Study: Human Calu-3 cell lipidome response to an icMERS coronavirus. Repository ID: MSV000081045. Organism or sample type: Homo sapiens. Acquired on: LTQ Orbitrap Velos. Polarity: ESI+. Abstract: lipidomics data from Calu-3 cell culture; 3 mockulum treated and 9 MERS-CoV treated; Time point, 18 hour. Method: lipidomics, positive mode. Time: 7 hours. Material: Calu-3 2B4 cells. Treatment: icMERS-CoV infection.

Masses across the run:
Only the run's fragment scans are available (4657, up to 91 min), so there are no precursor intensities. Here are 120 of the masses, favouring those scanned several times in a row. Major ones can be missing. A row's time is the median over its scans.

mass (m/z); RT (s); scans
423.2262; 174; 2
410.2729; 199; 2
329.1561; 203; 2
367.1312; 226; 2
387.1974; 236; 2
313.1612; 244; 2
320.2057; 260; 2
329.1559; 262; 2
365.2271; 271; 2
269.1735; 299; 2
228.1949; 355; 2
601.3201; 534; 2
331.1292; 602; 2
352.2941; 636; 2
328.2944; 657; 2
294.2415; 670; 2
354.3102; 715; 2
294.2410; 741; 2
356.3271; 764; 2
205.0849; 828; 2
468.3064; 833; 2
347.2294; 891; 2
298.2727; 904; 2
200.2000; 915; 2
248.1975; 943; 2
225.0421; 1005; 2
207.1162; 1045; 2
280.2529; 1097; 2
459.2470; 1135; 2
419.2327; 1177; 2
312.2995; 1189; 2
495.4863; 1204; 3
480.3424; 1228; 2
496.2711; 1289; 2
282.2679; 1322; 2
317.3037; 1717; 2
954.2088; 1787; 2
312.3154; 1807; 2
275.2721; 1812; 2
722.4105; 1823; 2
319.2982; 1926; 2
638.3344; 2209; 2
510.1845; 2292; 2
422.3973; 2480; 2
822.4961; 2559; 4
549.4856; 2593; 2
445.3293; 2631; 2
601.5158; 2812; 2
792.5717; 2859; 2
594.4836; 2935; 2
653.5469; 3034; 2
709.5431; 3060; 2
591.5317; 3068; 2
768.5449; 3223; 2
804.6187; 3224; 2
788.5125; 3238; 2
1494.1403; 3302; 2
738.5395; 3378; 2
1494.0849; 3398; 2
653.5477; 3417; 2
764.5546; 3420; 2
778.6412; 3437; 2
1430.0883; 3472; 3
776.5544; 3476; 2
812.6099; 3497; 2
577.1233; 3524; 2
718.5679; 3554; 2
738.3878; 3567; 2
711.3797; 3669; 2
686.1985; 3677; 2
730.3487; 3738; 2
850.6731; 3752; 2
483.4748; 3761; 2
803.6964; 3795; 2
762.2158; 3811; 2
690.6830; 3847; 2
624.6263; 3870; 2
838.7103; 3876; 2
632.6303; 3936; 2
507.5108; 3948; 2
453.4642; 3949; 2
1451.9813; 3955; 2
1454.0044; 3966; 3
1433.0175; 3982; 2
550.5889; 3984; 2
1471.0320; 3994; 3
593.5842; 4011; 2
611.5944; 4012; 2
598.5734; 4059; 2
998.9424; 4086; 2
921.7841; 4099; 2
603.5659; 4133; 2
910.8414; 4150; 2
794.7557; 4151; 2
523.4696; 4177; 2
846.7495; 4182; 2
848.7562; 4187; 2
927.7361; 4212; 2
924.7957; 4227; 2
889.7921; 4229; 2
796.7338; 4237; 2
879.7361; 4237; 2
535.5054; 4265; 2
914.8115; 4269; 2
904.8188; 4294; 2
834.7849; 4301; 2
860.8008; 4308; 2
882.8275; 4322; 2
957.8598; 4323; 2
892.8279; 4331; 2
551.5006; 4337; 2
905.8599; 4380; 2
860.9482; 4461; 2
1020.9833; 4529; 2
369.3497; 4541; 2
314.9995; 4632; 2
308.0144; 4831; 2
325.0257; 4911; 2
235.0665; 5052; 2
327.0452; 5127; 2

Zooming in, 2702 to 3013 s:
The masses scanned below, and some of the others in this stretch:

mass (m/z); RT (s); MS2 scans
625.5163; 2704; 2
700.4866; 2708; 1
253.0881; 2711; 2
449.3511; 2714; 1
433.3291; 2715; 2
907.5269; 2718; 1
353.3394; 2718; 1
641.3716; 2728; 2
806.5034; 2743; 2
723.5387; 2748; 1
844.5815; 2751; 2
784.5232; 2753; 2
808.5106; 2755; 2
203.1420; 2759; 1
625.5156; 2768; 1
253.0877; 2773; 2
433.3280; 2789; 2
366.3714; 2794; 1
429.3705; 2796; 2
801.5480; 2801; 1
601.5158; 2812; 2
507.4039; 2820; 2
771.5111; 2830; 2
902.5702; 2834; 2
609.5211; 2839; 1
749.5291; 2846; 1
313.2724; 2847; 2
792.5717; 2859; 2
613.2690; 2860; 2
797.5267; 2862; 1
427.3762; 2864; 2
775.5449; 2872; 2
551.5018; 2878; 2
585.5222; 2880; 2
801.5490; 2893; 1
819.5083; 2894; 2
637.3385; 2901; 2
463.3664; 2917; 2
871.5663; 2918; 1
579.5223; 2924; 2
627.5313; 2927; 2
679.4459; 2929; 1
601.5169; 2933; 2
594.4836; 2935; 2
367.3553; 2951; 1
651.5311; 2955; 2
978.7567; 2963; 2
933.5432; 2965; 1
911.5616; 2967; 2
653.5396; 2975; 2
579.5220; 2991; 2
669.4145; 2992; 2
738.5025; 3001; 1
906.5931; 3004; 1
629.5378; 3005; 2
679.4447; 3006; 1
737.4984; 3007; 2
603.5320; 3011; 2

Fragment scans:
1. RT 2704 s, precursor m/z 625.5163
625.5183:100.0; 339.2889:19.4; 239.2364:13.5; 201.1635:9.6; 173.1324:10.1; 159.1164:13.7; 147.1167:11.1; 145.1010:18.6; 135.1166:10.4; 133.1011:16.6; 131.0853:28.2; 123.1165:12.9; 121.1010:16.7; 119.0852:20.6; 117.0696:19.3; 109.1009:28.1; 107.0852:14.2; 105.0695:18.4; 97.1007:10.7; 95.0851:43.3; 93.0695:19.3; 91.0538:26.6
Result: Likely formula C41H70O5 ([M+H-H2O]+, ion C41H69O4+). (p = 0.98). Class: Glycerolipids.
Annotated peaks:
- m/z 91.0538 C7H7+
- m/z 93.0695 C7H9+
- m/z 95.0851 C7H11+
- m/z 97.1007 C7H13+
- m/z 105.0695 C8H9+
- m/z 107.0852 C8H11+
- m/z 109.1009 C8H13+
- m/z 117.0696 C9H9+
- m/z 119.0852 C9H11+
- m/z 121.1010 C9H13+
- m/z 123.1165 C9H15+
- m/z 131.0853 C10H11+
- m/z 133.1011 C10H13+
- m/z 135.1166 C10H15+
- m/z 145.1010 C11H13+
- m/z 147.1167 C11H15+
- m/z 159.1164 C12H15+
- m/z 173.1324 C13H17+
- m/z 201.1635 C15H21+
- m/z 239.2364 C16H31O+
- m/z 339.2889 C21H39O3+
- m/z 625.5183 precursor

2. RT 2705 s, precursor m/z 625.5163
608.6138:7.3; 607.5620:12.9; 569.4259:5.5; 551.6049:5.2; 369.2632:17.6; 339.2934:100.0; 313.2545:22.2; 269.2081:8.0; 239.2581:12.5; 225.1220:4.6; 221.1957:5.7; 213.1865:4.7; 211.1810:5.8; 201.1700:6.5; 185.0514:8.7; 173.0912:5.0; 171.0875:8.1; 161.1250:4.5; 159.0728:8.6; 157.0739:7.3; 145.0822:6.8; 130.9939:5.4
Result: Composition C41H69O4+; not identified further. This scan alone may not settle the call. Much of the strong signal is not assigned to this ion.

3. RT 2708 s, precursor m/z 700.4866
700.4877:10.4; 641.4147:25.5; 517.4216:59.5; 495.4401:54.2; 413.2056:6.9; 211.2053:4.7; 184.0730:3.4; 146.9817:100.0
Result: [M+Na]+ of C36H72NO8P. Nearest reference: PC 28:0; the fit is partial. Only the total of carbons and double bonds is known. (phosphatidylcholine).
Annotated peaks:
- m/z 146.9817 C2H5NaO4P+
- m/z 211.2053 C14H27O+
- m/z 413.2056 C19H35NaO6P+
- m/z 495.4401 C31H59O4+
- m/z 517.4216 C31H58NaO4+
- m/z 641.4147 C33H63NaO8P+ (loss of C3H9N)
- m/z 700.4877 precursor

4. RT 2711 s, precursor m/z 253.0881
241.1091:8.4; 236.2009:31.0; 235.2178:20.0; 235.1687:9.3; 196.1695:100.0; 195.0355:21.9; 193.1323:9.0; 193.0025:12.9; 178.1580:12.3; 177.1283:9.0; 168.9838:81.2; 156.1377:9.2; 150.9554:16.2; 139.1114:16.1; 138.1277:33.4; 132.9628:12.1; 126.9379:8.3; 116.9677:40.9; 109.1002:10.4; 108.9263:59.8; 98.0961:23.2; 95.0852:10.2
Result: Fragments with one fitting formula: 139.1114 C9H15O+, 95.0852 C7H11+. No formula scored well. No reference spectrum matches.

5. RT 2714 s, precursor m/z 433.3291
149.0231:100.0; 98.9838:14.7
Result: Best ion formula, uncertain: C27H45O4+. (p = 0.58).
Structure candidates for C27H44O4 [M+H]+, most likely first:
- 0.16 2-O-decyl 1-O-nonyl benzene-1,2-dicarboxylate, CCCCCCCCCCOC(=O)c1ccccc1C(=O)OCCCCCCCCC
- 0.84 not listed
Annotated peaks:
- m/z 149.0231 C8H5O3+

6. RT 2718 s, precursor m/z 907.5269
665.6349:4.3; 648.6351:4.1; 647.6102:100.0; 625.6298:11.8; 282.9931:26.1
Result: Lipid PI 38:5 (C47H81O13P, [M+Na]+); chains and positions are not fixed. This ion alone may not settle the call. (p = 0.91)

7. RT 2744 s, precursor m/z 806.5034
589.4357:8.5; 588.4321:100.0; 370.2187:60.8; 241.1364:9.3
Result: Likely formula C48H69N3O6 ([M+Na]+, ion C48H69N3NaO6+). (p = 0.75). Class: Benzene and substituted derivatives. This scan alone may not settle the call.
Annotated peaks:
- m/z 370.2187 C17H33NNaO6+

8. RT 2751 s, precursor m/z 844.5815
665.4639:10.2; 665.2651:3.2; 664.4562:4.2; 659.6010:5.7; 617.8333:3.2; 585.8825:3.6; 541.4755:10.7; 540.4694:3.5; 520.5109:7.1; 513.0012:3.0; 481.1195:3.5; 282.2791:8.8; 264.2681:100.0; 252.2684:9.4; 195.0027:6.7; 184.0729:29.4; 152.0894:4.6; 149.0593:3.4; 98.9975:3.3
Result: Tentatively the lipid PE 44:8 (C49H82NO8P, [M+H]+). This scan alone may not settle the call. (p = 0.68).
Annotated peaks:
- m/z 184.0729 C5H15NO4P+
- m/z 252.2684 C17H34N+
- m/z 264.2681 C18H34N+
- m/z 282.2791 C18H36NO+

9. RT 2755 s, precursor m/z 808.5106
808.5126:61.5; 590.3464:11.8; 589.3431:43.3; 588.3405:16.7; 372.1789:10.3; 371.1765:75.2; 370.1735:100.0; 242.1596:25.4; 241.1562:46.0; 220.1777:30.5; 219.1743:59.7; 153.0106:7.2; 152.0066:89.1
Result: Tentatively Irganox 3114, CC(C)(C)c1cc(Cn2c(=O)n(Cc3cc(C(C)(C)C)c(O)c(C(C)(C)C)c3)c(=O)n(Cc3cc(C(C)(C)C)c(O)c(C(C)(C)C)c3)c2=O)cc(C(C)(C)C)c1O (C48H69N3O6, [M+Na]+). The selected precursor is its M+2 isotope peak. (p = 0.61)

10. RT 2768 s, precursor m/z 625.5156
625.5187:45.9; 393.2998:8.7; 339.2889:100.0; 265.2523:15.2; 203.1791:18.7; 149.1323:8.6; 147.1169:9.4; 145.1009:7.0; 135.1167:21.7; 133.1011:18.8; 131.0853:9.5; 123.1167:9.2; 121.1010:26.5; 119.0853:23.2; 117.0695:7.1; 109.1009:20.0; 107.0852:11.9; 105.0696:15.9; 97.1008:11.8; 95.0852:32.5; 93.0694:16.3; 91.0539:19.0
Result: Likely formula C41H70O5 ([M+H-H2O]+, ion C41H69O4+). (p = 0.98).
Annotated peaks:
- m/z 91.0539 C7H7+
- m/z 93.0694 C7H9+
- m/z 95.0852 C7H11+
- m/z 97.1008 C7H13+
- m/z 105.0696 C8H9+
- m/z 107.0852 C8H11+
- m/z 109.1009 C8H13+
- m/z 117.0695 C9H9+
- m/z 119.0853 C9H11+
- m/z 121.1010 C9H13+
- m/z 123.1167 C9H15+
- m/z 131.0853 C10H11+
- m/z 133.1011 C10H13+
- m/z 135.1167 C10H15+
- m/z 145.1009 C11H13+
- m/z 147.1169 C11H15+
- m/z 149.1323 C11H17+
- m/z 203.1791 C15H23+
- m/z 265.2523 C18H33O+
- m/z 339.2889 C21H39O3+
- m/z 393.2998 C24H41O4+
- m/z 625.5187 precursor

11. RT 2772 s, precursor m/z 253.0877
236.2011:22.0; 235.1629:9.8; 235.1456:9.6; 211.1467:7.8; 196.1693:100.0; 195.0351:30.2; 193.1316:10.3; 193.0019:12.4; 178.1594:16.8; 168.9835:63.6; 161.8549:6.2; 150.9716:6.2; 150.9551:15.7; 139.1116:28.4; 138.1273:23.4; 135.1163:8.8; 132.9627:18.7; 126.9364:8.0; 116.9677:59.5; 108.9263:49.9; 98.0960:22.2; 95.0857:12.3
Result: Fragments with one fitting formula: 139.1116 C9H15O+, 135.1163 C10H15+, 95.0857 C7H11+. No formula scored well. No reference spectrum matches.

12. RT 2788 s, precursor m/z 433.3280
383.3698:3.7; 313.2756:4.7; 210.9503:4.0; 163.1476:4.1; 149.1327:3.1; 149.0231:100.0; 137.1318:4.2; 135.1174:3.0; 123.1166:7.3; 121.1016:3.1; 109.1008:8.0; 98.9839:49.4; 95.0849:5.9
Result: Best ion formula, uncertain: C27H45O4+. (p = 0.58).
Structure candidates for C27H44O4 [M+H]+, most likely first:
- 0.16 2-O-decyl 1-O-nonyl benzene-1,2-dicarboxylate, CCCCCCCCCCOC(=O)c1ccccc1C(=O)OCCCCCCCCC
- 0.84 not listed
Annotated peaks:
- m/z 95.0849 C7H11+
- m/z 109.1008 C8H13+
- m/z 123.1166 C9H15+
- m/z 137.1318 C10H17+
- m/z 149.0231 C8H5O3+
- m/z 163.1476 C12H19+

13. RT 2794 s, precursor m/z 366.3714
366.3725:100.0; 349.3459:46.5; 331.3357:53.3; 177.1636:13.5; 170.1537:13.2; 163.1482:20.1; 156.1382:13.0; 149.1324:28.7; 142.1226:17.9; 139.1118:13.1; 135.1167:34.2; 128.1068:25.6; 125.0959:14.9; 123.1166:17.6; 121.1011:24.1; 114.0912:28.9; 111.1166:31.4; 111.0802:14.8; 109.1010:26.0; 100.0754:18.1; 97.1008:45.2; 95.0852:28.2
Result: Likely formula C24H47NO ([M+H]+, ion C24H48NO+). (p = 0.98). Class: Fatty Acyls.
Annotated peaks:
- m/z 95.0852 C7H11+
- m/z 97.1008 C7H13+
- m/z 100.0754 C5H10NO+
- m/z 109.1010 C8H13+
- m/z 111.0802 C7H11O+
- m/z 111.1166 C8H15+
- m/z 114.0912 C6H12NO+
- m/z 121.1011 C9H13+
- m/z 123.1166 C9H15+
- m/z 125.0959 C8H13O+
- m/z 128.1068 C7H14NO+
- m/z 135.1167 C10H15+
- m/z 139.1118 C9H15O+
- m/z 142.1226 C8H16NO+
- m/z 149.1324 C11H17+
- m/z 156.1382 C9H18NO+
- m/z 163.1482 C12H19+
- m/z 170.1537 C10H20NO+
- m/z 177.1636 C13H21+
- m/z 331.3357 C24H43+ (loss of H2O + NH3)
- m/z 349.3459 C24H45O+ (loss of NH3)
- m/z 366.3725 precursor

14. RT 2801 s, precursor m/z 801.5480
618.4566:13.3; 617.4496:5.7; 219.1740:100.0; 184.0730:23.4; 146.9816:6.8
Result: Tentatively Irganox 3114, CC(C)(C)c1cc(Cn2c(=O)n(Cc3cc(C(C)(C)C)c(O)c(C(C)(C)C)c3)c(=O)n(Cc3cc(C(C)(C)C)c(O)c(C(C)(C)C)c3)c2=O)cc(C(C)(C)C)c1O (C48H69N3O6, [M+NH4]+). This ion alone may not settle the call. (p = 0.57).
Annotated peaks:
- m/z 219.1740 C15H23O+
- m/z 617.4496 C36H61N2O6+

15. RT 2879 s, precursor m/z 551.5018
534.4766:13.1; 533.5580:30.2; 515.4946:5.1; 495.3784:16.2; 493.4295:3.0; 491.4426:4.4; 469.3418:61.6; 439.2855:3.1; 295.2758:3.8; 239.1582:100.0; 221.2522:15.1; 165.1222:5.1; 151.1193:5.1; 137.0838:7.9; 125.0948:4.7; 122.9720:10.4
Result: Composition C35H67O4+; not identified further. This scan alone may not settle the call. Much of the strong signal is not assigned to this ion.

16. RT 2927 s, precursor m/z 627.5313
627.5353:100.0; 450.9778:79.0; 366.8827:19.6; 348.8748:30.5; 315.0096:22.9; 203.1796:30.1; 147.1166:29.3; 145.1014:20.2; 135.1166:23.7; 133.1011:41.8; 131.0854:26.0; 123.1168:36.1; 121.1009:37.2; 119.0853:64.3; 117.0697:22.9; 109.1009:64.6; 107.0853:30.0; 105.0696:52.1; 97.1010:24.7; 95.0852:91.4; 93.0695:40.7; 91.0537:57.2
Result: Likely formula C41H72O5 ([M+H-H2O]+, ion C41H71O4+). (p = 0.94).
Annotated peaks:
- m/z 91.0537 C7H7+
- m/z 93.0695 C7H9+
- m/z 95.0852 C7H11+
- m/z 97.1010 C7H13+
- m/z 105.0696 C8H9+
- m/z 107.0853 C8H11+
- m/z 109.1009 C8H13+
- m/z 117.0697 C9H9+
- m/z 119.0853 C9H11+
- m/z 121.1009 C9H13+
- m/z 123.1168 C9H15+
- m/z 131.0854 C10H11+
- m/z 133.1011 C10H13+
- m/z 135.1166 C10H15+
- m/z 145.1014 C11H13+
- m/z 147.1166 C11H15+
- m/z 203.1796 C15H23+
- m/z 627.5353 precursor

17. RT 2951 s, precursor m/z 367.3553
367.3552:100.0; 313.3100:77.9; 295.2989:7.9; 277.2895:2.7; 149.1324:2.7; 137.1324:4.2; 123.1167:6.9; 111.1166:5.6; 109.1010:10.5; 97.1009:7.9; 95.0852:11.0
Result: Composition C24H47O2+; not identified further. (p = 0.92). Class: Fatty Acyls.
Annotated peaks:
- m/z 95.0852 C7H11+
- m/z 97.1009 C7H13+
- m/z 109.1010 C8H13+
- m/z 111.1166 C8H15+
- m/z 123.1167 C9H15+
- m/z 137.1324 C10H17+
- m/z 295.2989 C20H39O+ (loss of C4H8O)
- m/z 313.3100 C20H41O2+ (loss of C4H6)
- m/z 367.3552 precursor

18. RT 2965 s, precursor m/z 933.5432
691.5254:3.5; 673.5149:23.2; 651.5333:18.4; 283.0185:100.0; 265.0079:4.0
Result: Lipid PI 40:6 (C49H83O13P, [M+Na]+); chains and positions are not fixed. (p = 0.98).
Annotated peaks:
- m/z 265.0079 C6H11NaO8P+
- m/z 283.0185 C6H13NaO9P+

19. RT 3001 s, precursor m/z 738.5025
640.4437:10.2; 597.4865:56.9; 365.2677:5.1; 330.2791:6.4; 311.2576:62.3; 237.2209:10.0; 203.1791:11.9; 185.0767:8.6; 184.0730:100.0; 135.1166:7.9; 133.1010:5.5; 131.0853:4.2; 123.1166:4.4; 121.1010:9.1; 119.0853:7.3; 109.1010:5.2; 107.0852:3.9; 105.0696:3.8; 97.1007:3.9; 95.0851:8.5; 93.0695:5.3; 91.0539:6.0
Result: Composition C41H73NO8P+; not identified further. (p = 1.00). Class: Glycerophospholipids.
Annotated peaks:
- m/z 91.0539 C7H7+
- m/z 93.0695 C7H9+
- m/z 95.0851 C7H11+
- m/z 109.1010 C8H13+
- m/z 119.0853 C9H11+
- m/z 121.1010 C9H13+
- m/z 123.1166 C9H15+
- m/z 131.0853 C10H11+
- m/z 133.1010 C10H13+
- m/z 135.1166 C10H15+
- m/z 184.0730 C5H15NO4P+
- m/z 203.1791 C15H23+
- m/z 237.2209 C16H29O+
- m/z 311.2576 C19H35O3+
- m/z 330.2791 C22H36NO+
- m/z 365.2677 C22H37O4+
- m/z 597.4865 C39H65O4+
- m/z 640.4437 C36H65O7P+•

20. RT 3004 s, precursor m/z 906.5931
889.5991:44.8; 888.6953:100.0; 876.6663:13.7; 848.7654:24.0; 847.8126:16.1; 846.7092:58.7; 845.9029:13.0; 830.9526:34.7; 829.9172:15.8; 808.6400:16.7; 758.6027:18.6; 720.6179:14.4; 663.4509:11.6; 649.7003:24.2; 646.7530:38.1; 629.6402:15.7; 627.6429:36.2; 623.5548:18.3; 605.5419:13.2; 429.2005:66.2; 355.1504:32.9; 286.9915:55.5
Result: Best ion formula, uncertain: C47H87NO13P+. The selected precursor is its M+2 isotope peak.

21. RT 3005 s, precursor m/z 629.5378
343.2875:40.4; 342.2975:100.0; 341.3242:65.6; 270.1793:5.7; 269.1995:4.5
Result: Best ion formula, uncertain: C41H71O4+. The selected precursor is its M+2 isotope peak.

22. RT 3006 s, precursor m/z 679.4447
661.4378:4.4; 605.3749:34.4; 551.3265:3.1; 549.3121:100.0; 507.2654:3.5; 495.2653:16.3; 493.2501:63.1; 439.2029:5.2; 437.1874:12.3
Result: Tentative formulas, best first: C42H64O5P+, score 0.40; C32H63N4O11+, score 0.08. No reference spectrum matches.

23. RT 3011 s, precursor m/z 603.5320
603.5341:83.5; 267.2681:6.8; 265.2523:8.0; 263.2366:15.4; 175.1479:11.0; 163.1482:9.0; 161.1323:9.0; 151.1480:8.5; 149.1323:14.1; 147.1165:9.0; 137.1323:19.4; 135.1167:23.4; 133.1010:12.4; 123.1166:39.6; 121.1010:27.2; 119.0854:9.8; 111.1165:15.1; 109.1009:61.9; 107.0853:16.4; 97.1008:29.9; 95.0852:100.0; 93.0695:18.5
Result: Likely formula C39H72O5 ([M+H-H2O]+, ion C39H71O4+). (p = 0.92).
Annotated peaks:
- m/z 93.0695 C7H9+
- m/z 95.0852 C7H11+
- m/z 97.1008 C7H13+
- m/z 107.0853 C8H11+
- m/z 109.1009 C8H13+
- m/z 111.1165 C8H15+
- m/z 119.0854 C9H11+
- m/z 121.1010 C9H13+
- m/z 123.1166 C9H15+
- m/z 133.1010 C10H13+
- m/z 135.1167 C10H15+
- m/z 137.1323 C10H17+
- m/z 147.1165 C11H15+
- m/z 149.1323 C11H17+
- m/z 151.1480 C11H19+
- m/z 161.1323 C12H17+
- m/z 163.1482 C12H19+
- m/z 175.1479 C13H19+
- m/z 263.2366 C18H31O+
- m/z 265.2523 C18H33O+
- m/z 267.2681 C18H35O+
- m/z 603.5341 precursor

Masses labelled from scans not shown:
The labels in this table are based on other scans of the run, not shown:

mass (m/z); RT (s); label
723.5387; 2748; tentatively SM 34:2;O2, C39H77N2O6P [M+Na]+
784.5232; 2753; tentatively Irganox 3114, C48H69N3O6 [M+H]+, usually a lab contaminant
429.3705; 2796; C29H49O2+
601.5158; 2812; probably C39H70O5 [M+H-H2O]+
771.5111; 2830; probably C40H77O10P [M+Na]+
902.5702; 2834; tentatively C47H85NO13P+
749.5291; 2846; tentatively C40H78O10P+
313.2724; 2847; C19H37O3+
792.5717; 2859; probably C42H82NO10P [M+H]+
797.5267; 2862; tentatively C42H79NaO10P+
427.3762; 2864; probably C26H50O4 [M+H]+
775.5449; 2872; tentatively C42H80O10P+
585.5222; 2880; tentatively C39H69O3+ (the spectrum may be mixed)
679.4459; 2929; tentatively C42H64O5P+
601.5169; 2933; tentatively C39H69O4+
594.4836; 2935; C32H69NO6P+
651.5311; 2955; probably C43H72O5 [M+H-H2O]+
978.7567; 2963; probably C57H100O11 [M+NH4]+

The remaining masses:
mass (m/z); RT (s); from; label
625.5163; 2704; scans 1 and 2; probably C41H70O5 [M+H-H2O]+
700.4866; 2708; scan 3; tentatively PC 28:0 or an isomer, C36H72NO8P [M+Na]+
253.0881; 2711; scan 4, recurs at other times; no label (perhaps background, or a peak's tail)
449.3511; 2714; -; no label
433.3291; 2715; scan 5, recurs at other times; tentatively C27H45O4+ (perhaps background, or a peak's tail)
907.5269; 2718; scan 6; likely PI 38:5, C47H81O13P [M+Na]+
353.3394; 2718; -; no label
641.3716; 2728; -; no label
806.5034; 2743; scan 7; probably C48H69N3O6 [M+Na]+
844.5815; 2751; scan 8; tentatively PE 44:8, C49H82NO8P [M+H]+
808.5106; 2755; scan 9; perhaps an isotope peak of C48H69N3NaO6+
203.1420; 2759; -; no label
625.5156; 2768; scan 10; probably C41H70O5 [M+H-H2O]+
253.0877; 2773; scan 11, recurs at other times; no label (perhaps background, or a peak's tail)
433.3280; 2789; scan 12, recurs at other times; tentatively C27H45O4+ (perhaps background, or a peak's tail)
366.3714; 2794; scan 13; probably C24H47NO [M+H]+
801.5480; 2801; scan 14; tentatively Irganox 3114, C48H69N3O6 [M+NH4]+, usually a lab contaminant
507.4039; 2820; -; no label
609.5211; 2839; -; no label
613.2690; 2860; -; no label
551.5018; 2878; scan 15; probably C35H67O4+ (the spectrum may be mixed)
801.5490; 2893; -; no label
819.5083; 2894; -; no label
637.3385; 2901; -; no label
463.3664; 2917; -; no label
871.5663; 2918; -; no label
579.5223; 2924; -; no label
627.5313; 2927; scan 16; probably C41H72O5 [M+H-H2O]+
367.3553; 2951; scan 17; C24H47O2+
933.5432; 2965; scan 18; PI 40:6, C49H83O13P [M+Na]+
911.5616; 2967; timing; probably [M+H]+ of the molecule that gives 933.5432 (PI 40:6)
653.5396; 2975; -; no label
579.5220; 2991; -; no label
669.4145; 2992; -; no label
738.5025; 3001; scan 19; C41H73NO8P+
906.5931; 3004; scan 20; perhaps an isotope peak of C47H87NO13P+
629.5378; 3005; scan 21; perhaps an isotope peak of C41H71O4+
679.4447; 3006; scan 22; no label
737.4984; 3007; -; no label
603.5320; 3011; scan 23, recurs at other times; probably C39H72O5 [M+H-H2O]+ (perhaps background, or a peak's tail)

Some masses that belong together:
- At 2965 s, 2 masses probably come from one molecule, PI 40:6 (C49H83O13P): 933.5432 [M+Na]+ and 911.5616 [M+H]+.